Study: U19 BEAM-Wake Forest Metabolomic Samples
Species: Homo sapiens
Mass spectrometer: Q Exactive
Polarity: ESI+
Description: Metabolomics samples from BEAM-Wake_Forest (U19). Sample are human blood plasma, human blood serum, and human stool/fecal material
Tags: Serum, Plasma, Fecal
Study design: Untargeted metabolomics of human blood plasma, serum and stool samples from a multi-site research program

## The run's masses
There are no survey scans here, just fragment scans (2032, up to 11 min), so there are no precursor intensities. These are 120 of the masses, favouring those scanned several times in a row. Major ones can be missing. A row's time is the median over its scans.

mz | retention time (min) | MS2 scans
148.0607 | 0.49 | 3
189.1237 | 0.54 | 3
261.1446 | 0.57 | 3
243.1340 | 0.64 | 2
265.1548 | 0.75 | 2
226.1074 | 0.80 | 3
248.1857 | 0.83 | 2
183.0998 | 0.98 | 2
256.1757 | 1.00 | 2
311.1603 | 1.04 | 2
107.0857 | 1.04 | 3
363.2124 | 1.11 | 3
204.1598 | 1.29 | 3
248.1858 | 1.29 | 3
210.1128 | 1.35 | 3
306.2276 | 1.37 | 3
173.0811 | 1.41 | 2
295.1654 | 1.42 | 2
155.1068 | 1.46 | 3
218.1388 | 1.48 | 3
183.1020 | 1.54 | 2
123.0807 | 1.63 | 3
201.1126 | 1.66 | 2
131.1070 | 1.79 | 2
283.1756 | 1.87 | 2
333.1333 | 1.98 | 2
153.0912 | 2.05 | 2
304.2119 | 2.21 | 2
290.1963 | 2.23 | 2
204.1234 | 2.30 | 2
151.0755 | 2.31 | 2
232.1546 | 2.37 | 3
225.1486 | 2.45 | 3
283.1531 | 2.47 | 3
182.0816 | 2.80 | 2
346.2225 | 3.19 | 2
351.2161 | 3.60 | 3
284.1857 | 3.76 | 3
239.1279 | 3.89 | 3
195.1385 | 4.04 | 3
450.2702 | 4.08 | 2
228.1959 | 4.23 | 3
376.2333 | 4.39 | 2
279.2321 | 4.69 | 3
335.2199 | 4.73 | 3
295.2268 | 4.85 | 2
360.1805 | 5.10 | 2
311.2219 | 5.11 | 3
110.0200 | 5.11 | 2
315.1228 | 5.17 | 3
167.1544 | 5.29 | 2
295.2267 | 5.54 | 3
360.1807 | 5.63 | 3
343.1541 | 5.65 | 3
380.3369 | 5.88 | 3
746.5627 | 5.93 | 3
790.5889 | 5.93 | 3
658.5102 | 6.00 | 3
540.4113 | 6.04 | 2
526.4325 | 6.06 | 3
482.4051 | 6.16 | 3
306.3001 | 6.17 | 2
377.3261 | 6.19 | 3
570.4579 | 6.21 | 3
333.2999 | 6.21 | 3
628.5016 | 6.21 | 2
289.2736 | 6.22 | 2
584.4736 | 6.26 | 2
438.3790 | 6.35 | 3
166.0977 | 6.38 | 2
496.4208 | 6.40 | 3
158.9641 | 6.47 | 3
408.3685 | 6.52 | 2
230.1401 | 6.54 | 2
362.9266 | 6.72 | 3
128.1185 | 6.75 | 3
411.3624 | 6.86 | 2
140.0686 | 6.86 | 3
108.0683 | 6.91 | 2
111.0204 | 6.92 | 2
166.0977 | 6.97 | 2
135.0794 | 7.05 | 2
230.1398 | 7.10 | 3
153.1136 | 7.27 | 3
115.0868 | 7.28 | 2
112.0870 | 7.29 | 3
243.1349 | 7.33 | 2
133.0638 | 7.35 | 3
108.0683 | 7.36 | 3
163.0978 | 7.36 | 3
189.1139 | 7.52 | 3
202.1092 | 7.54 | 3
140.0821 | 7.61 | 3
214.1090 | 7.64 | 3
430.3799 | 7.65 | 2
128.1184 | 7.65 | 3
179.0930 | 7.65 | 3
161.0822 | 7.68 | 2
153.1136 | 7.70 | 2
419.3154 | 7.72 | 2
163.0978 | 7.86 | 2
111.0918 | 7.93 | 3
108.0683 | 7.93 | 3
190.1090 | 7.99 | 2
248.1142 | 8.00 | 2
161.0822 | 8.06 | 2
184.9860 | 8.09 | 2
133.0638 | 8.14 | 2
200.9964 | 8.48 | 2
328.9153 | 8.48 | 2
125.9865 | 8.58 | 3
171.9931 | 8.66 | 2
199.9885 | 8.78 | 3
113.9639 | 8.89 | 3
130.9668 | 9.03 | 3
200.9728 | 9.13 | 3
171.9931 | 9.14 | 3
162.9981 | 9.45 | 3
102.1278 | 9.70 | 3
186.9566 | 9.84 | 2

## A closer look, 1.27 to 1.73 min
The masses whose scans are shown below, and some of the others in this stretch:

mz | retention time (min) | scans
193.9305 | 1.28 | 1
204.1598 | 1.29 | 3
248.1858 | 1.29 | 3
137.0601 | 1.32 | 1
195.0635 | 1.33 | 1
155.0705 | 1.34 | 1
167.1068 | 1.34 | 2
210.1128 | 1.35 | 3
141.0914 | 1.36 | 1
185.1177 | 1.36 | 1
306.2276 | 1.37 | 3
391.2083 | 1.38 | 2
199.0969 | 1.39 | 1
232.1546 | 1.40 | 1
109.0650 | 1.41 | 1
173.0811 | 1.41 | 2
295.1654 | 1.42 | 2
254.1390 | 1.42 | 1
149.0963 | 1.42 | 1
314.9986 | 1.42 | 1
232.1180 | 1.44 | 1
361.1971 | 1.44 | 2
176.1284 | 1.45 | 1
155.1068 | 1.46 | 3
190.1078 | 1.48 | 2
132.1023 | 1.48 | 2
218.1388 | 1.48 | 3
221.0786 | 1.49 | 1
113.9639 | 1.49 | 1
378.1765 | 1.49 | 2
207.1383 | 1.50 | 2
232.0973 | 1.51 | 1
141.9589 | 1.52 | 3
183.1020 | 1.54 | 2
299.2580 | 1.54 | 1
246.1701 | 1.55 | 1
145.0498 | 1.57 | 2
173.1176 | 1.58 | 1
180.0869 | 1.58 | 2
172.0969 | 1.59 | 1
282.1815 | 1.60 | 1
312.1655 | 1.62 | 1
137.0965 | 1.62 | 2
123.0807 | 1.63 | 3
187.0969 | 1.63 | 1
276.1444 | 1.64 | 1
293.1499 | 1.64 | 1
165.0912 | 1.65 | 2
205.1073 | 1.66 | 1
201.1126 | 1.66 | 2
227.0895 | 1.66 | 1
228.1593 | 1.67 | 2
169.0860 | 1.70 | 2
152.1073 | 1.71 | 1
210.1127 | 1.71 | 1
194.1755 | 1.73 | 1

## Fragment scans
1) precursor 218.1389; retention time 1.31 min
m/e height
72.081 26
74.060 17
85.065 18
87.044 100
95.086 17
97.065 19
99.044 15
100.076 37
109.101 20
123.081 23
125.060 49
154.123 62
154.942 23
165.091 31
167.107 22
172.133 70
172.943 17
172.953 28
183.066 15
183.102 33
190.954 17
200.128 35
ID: The ion is C10H20NO4+. Class: Carboxylic acids and derivatives.
Peak formulas, by exact mass: 200.128 C10H18NO3+; 183.102 C10H15O3+; 172.133 C9H18NO2+; 165.091 C10H13O2+; 154.123 C9H16NO+; 125.060 C7H9O2+; 123.081 C8H11O+; 109.101 C8H13+; 100.076 C5H10NO+; 99.044 C5H7O2+; 97.065 C6H9O+; 95.086 C7H11+; 87.044 C4H7O2+; 85.065 C5H9O+; 74.060 C3H8NO+; 72.081 C4H10N+

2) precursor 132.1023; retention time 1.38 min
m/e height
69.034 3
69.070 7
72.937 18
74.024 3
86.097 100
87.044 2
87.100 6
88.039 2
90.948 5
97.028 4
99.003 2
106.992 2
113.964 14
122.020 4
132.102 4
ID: C6H14NO2+; most likely C6H13NO2 as [M+H]+. No structure assigned. Class: Carboxylic acids and derivatives.
Peak formulas, by exact mass: 132.102 precursor; 86.097 C5H12N+; 69.070 C5H9+
Possible structures for C6H13NO2 [M+H]+ (probability): Leucine, CC(C)CC(N)C(=O)O (23%); Isoleucine, CCC(C)C(N)C(=O)O (12%); Norleucine, CCCCC(N)C(=O)O (5%); something else (60%)

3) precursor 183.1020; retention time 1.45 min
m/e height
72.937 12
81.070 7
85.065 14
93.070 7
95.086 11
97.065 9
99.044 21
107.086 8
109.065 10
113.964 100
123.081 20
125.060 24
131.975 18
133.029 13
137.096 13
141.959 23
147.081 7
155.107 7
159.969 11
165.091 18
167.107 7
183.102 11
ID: C10H15O3+; most likely C10H14O3 as [M+H]+. No structure assigned. Some main peaks are unassigned, so the spectrum may be mixed.

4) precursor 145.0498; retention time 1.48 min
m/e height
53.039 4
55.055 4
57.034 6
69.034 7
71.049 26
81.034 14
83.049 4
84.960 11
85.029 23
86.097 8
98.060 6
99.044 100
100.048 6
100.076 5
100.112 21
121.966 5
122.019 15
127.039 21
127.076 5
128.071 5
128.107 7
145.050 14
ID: The ion is C6H9O4+.
Peak formulas, by exact mass: 145.050 precursor; 127.039 C6H7O3+; 99.044 C5H7O2+; 85.029 C4H5O2+; 83.049 C5H7O+; 81.034 C5H5O+; 71.049 C4H7O+; 69.034 C4H5O+; 57.034 C3H5O+; 55.055 C4H7+; 53.039 C4H5+

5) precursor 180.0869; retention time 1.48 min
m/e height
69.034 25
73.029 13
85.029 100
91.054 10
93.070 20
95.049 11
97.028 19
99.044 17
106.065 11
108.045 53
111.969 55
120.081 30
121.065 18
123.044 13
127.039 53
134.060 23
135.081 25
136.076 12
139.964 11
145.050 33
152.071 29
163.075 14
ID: The ion is C6H14NO5+.
Peak formulas, by exact mass: 145.050 C6H9O4+; 127.039 C6H7O3+; 99.044 C5H7O2+; 97.028 C5H5O2+; 85.029 C4H5O2+; 73.029 C3H5O2+; 69.034 C4H5O+

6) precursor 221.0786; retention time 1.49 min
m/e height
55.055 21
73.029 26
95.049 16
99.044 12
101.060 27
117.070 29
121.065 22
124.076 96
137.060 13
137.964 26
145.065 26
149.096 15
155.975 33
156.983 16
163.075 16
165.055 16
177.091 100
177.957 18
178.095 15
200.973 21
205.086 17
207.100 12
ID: The ion is C10H14NaO4+. This ion alone may not settle the call.

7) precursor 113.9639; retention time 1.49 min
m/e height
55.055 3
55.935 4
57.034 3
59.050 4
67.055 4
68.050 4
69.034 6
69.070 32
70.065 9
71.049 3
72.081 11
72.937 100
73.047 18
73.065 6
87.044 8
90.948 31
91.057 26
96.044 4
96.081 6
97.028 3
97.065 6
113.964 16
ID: Probably not a sample metabolite as such: iron adduct ion, FeC2H4NO+.

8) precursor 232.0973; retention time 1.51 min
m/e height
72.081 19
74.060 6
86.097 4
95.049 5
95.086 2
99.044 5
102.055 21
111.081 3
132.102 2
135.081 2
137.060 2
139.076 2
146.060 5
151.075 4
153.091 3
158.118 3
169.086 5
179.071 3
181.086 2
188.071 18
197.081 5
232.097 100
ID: Tentative composition C13H14NO3+. A better scan would help confirm this.
Peak formulas, by exact mass: 232.097 precursor; 188.071 C11H10NO2+; 179.071 C10H11O3+; 151.075 C9H11O2+; 146.060 C9H8NO+; 139.076 C8H11O2+; 137.060 C8H9O2+; 135.081 C9H11O+; 111.081 C7H11O+; 102.055 C4H8NO2+; 99.044 C5H7O2+; 95.086 C7H11+; 95.049 C6H7O+; 74.060 C3H8NO+

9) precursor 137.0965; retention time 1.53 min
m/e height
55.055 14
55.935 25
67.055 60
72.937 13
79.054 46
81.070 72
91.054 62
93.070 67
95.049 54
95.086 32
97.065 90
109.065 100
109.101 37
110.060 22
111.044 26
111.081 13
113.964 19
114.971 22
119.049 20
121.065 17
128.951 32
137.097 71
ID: The ion is C9H13O+. Possibly formed in the source.
Peak formulas, by exact mass: 137.097 precursor; 121.065 C8H9O+; 111.081 C7H11O+; 109.101 C8H13+; 109.065 C7H9O+; 97.065 C6H9O+; 95.086 C7H11+; 95.049 C6H7O+; 93.070 C7H9+; 91.054 C7H7+; 81.070 C6H9+; 79.054 C6H7+; 67.055 C5H7+; 55.055 C4H7+

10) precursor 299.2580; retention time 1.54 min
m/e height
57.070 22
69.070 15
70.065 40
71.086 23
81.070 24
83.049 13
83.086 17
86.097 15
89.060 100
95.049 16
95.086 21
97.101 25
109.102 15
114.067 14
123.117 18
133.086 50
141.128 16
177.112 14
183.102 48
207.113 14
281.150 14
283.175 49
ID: Fragments with one fitting formula: 141.128 C9H17O+, 133.086 C6H13O3+, 123.117 C9H15+, 109.102 C8H13+, 97.101 C7H13+, 95.086 C7H11+, 95.049 C6H7O+, 89.060 C4H9O2+, 86.097 C5H12N+, 83.086 C6H11+, 83.049 C5H7O+, 81.070 C6H9+, 71.086 C5H11+, 70.065 C4H8N+, 69.070 C5H9+, 57.070 C4H9+. Often a marker: 133.086 (polyethylene glycol unit), 89.060 (polyethylene glycol unit), 70.065 (proline immonium); isomers are possible.

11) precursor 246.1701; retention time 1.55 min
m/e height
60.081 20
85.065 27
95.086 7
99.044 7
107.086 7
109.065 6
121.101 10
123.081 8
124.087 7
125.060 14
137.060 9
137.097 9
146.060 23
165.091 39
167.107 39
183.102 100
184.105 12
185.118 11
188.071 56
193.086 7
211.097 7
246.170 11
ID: Tentative composition C12H24NO4+.
Peak formulas, by exact mass: 246.170 precursor; 185.118 C10H17O3+; 183.102 C10H15O3+; 167.107 C10H15O2+; 165.091 C10H13O2+; 137.097 C9H13O+; 125.060 C7H9O2+; 123.081 C8H11O+; 121.101 C9H13+; 109.065 C7H9O+; 107.086 C8H11+; 99.044 C5H7O2+; 95.086 C7H11+; 85.065 C5H9O+

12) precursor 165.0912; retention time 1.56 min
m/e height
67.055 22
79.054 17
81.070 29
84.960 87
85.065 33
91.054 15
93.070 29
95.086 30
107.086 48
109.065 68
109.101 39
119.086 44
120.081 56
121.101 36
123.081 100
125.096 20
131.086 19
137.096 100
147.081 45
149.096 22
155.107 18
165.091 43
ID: Neutral losses: H2O to 147.081, CO to 137.096, C2H2O to 123.081, CH2O2 to 119.086. Fragments with one fitting formula: 149.096 C10H13O+, 137.096 C9H13O+, 131.086 C10H11+, 125.096 C8H13O+, 123.081 C8H11O+, 121.101 C9H13+, 120.081 C8H10N+, 119.086 C9H11+, 109.101 C8H13+, 109.065 C7H9O+, 107.086 C8H11+, 95.086 C7H11+, 93.070 C7H9+, 91.054 C7H7+, 85.065 C5H9O+, 81.070 C6H9+, 79.054 C6H7+, 67.055 C5H7+. Often a marker: 120.081 (phenylalanine immonium), 91.054 (benzyl or tropylium); isomers are possible.

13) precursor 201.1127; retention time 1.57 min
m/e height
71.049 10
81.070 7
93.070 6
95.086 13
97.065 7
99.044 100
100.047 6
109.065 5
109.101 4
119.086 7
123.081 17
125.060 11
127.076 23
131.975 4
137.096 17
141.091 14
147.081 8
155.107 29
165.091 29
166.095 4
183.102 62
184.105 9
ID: The ion is C10H17O4+.
Peak formulas, by exact mass: 183.102 C10H15O3+; 165.091 C10H13O2+; 155.107 C9H15O2+; 147.081 C10H11O+; 141.091 C8H13O2+; 137.096 C9H13O+; 127.076 C7H11O2+; 125.060 C7H9O2+; 123.081 C8H11O+; 119.086 C9H11+; 109.101 C8H13+; 109.065 C7H9O+; 99.044 C5H7O2+; 97.065 C6H9O+; 95.086 C7H11+; 93.070 C7H9+; 81.070 C6H9+; 71.049 C4H7O+

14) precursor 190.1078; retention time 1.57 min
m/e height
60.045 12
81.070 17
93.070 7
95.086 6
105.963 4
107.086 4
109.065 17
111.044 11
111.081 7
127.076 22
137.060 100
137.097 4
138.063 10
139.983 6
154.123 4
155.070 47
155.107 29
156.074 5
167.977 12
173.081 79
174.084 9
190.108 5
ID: The ion is C8H16NO4+.
Peak formulas, by exact mass: 190.108 precursor; 173.081 C8H13O4+; 155.070 C8H11O3+; 137.060 C8H9O2+; 127.076 C7H11O2+; 111.081 C7H11O+; 111.044 C6H7O2+; 109.065 C7H9O+; 95.086 C7H11+; 93.070 C7H9+; 81.070 C6H9+

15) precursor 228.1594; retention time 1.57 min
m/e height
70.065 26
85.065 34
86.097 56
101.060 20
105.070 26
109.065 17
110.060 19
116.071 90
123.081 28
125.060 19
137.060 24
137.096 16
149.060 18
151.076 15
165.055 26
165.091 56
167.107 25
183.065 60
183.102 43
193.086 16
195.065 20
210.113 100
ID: The ion is C12H22NO3+.
Peak formulas, by exact mass: 183.102 C10H15O3+; 167.107 C10H15O2+; 165.091 C10H13O2+; 151.076 C9H11O2+; 137.096 C9H13O+; 125.060 C7H9O2+; 123.081 C8H11O+; 116.071 C5H10NO2+; 110.060 C6H8NO+; 109.065 C7H9O+; 105.070 C8H9+; 101.060 C5H9O2+; 86.097 C5H12N+; 85.065 C5H9O+; 70.065 C4H8N+

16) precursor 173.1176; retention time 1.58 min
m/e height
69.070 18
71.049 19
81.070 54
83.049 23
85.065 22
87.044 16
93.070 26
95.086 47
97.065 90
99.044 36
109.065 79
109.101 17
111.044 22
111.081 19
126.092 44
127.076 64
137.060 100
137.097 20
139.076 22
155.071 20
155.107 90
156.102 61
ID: C9H17O3+; most likely C9H16O3 as [M+H]+. No structure assigned.
Peak formulas, by exact mass: 155.107 C9H15O2+; 139.076 C8H11O2+; 137.097 C9H13O+; 127.076 C7H11O2+; 111.081 C7H11O+; 111.044 C6H7O2+; 109.101 C8H13+; 109.065 C7H9O+; 99.044 C5H7O2+; 97.065 C6H9O+; 95.086 C7H11+; 93.070 C7H9+; 87.044 C4H7O2+; 85.065 C5H9O+; 83.049 C5H7O+; 81.070 C6H9+; 71.049 C4H7O+; 69.070 C5H9+

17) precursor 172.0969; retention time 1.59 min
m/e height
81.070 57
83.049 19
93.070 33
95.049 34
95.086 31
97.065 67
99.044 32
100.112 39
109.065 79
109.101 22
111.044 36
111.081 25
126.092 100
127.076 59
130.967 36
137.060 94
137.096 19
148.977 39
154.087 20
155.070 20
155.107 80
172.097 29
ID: The ion is C8H14NO3+.
Peak formulas, by exact mass: 172.097 precursor; 155.070 C8H11O3+; 154.087 C8H12NO2+; 137.060 C8H9O2+; 127.076 C7H11O2+; 126.092 C7H12NO+; 111.081 C7H11O+; 111.044 C6H7O2+; 109.065 C7H9O+; 100.112 C6H14N+; 99.044 C5H7O2+; 97.065 C6H9O+; 95.086 C7H11+; 95.049 C6H7O+; 93.070 C7H9+; 83.049 C5H7O+; 81.070 C6H9+

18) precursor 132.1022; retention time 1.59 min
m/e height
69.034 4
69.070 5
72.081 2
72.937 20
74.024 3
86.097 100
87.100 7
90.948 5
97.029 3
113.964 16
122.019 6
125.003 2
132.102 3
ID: C6H14NO2+; most likely C6H13NO2 as [M+H]+. No structure assigned. Class: Carboxylic acids and derivatives.
Peak formulas, by exact mass: 132.102 precursor; 86.097 C5H12N+; 69.070 C5H9+; 69.034 C4H5O+
Possible structures for C6H13NO2 [M+H]+ (probability): Leucine, CC(C)CC(N)C(=O)O (22%); Isoleucine, CCC(C)C(N)C(=O)O (12%); Norleucine, CCCCC(N)C(=O)O (5%); something else (61%)

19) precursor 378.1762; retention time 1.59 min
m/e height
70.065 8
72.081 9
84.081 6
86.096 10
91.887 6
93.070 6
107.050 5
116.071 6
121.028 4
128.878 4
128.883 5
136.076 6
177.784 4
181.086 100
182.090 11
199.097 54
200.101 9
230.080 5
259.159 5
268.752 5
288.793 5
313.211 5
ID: C16H28NO9+; most likely C16H24O9 as [M+NH4]+. No structure assigned.
Peak formulas, by exact mass: 199.097 C10H15O4+; 181.086 C10H13O3+; 121.028 C7H5O2+; 107.050 C7H7O+; 93.070 C7H9+

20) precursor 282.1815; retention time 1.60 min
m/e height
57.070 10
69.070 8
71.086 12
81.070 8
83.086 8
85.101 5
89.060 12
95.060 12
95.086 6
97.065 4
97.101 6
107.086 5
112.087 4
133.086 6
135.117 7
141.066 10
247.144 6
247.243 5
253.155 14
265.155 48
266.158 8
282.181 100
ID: Tentative composition C14H24N3O3+.
Peak formulas, by exact mass: 282.181 precursor; 265.155 C14H21N2O3+; 253.155 C13H21N2O3+; 247.144 C14H19N2O2+; 141.066 C6H9N2O2+; 135.117 C10H15+; 112.087 C5H10N3+; 107.086 C8H11+; 97.101 C7H13+; 97.065 C6H9O+; 95.086 C7H11+; 95.060 C5H7N2+; 85.101 C6H13+; 83.086 C6H11+; 81.070 C6H9+; 71.086 C5H11+; 69.070 C5H9+; 57.070 C4H9+

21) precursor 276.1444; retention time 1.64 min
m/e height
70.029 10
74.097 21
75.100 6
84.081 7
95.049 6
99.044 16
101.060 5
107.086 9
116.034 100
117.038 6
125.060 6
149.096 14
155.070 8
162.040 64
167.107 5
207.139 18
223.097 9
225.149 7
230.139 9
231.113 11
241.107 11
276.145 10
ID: C12H22NO6+; most likely C12H21NO6 as [M+H]+. No structure assigned. Class: Carboxylic acids and derivatives. A better scan would help confirm this.
Peak formulas, by exact mass: 276.145 precursor; 241.107 C12H17O5+; 230.139 C11H20NO4+; 223.097 C12H15O4+; 167.107 C10H15O2+; 162.040 C5H8NO5+; 155.070 C8H11O3+; 149.096 C10H13O+; 125.060 C7H9O2+; 116.034 C4H6NO3+; 107.086 C8H11+; 101.060 C5H9O2+; 99.044 C5H7O2+; 95.049 C6H7O+; 84.081 C5H10N+; 74.097 C4H12N+; 70.029 C3H4NO+

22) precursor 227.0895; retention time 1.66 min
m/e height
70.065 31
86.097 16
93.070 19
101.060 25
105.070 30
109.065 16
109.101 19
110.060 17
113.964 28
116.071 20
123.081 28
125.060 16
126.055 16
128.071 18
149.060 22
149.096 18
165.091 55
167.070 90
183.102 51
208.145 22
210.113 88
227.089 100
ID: Fragments with one fitting formula: 116.071 C5H10NO2+, 110.060 C6H8NO+, 101.060 C5H9O2+, 93.070 C7H9+, 70.065 C4H8N+. Often a marker: 70.065 (proline immonium); isomers are possible.

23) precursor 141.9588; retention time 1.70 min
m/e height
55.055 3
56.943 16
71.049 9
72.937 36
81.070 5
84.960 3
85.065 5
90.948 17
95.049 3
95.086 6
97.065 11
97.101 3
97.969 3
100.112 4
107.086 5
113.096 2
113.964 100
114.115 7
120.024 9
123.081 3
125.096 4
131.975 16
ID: Probably not a sample metabolite as such: iron adduct ion, FeC3H4NO2+.

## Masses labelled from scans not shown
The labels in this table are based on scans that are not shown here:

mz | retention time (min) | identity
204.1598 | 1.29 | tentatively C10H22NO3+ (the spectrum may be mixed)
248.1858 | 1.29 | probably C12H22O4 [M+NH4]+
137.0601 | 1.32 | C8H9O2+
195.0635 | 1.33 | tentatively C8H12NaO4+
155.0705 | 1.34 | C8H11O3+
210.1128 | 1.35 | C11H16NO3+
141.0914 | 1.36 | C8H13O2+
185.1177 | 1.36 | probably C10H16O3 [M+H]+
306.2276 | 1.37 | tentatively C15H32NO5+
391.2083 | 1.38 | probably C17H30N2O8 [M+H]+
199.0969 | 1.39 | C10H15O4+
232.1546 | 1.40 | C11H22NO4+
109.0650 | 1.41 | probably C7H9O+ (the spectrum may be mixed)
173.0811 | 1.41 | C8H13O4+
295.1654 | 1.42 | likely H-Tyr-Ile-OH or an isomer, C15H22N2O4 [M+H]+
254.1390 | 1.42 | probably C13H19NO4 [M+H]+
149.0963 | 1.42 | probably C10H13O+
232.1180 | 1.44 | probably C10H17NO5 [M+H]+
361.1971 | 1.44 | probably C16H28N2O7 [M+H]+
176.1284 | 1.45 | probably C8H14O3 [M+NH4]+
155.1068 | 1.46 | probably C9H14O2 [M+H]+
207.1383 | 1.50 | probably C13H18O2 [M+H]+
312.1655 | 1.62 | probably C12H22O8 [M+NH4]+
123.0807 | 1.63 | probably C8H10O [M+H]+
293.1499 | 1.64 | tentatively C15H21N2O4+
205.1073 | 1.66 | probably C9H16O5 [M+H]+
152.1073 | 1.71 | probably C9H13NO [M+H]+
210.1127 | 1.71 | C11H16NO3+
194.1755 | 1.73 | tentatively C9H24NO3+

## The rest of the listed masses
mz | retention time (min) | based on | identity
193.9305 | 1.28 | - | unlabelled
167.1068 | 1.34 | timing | probably [M+H-H2O]+ of the molecule that gives 185.1177 (C10H16O3)
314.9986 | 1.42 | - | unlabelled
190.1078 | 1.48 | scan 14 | C8H16NO4+
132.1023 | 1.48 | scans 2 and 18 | probably C6H13NO2 [M+H]+
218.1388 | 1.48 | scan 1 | C10H20NO4+
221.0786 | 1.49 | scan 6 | probably C10H14NaO4+
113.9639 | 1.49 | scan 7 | probably an iron adduct ion
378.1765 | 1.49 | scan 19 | probably C16H24O9 [M+NH4]+
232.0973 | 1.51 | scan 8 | tentatively C13H14NO3+
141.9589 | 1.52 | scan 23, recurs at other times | probably an iron adduct ion (perhaps background, or a peak's tail)
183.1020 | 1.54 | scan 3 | probably C10H14O3 [M+H]+ (the spectrum may be mixed)
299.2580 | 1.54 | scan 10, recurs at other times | unlabelled (perhaps background, or a peak's tail)
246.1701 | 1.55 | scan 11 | tentatively C12H24NO4+
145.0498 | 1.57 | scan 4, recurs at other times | C6H9O4+ (perhaps background, or a peak's tail)
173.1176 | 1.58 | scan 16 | probably C9H16O3 [M+H]+
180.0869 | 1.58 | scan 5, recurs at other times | C6H14NO5+ (perhaps background, or a peak's tail)
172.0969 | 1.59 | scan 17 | C8H14NO3+
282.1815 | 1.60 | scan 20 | tentatively C14H24N3O3+
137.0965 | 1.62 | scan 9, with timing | probably [M+H-2H2O]+ of the molecule that gives 173.1176 (C9H16O3)
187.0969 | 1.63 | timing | probably [M+H-H2O]+ of the molecule that gives 205.1073 (C9H16O5)
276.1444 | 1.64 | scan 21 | probably C12H21NO6 [M+H]+
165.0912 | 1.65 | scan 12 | unlabelled
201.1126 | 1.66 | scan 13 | C10H17O4+
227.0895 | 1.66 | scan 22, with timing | probably [M+Na]+ of the molecule that gives 205.1073 (C9H16O5)
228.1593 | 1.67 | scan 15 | C12H22NO3+
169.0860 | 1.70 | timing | probably [M+H-2H2O]+ of the molecule that gives 205.1073 (C9H16O5)

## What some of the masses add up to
- At 1.36 min, 2 masses probably come from one molecule, C10H16O3: 185.1177 [M+H]+ and 167.1068 [M+H-H2O]+.
- At 1.58 min, 2 masses probably come from one molecule, C9H16O3: 173.1176 [M+H]+ and 137.0965 [M+H-2H2O]+.
- At 1.66 min, 4 masses probably come from one molecule, C9H16O5: 205.1073 [M+H]+, 227.0895 [M+Na]+, 187.0969 [M+H-H2O]+ and 169.0860 [M+H-2H2O]+.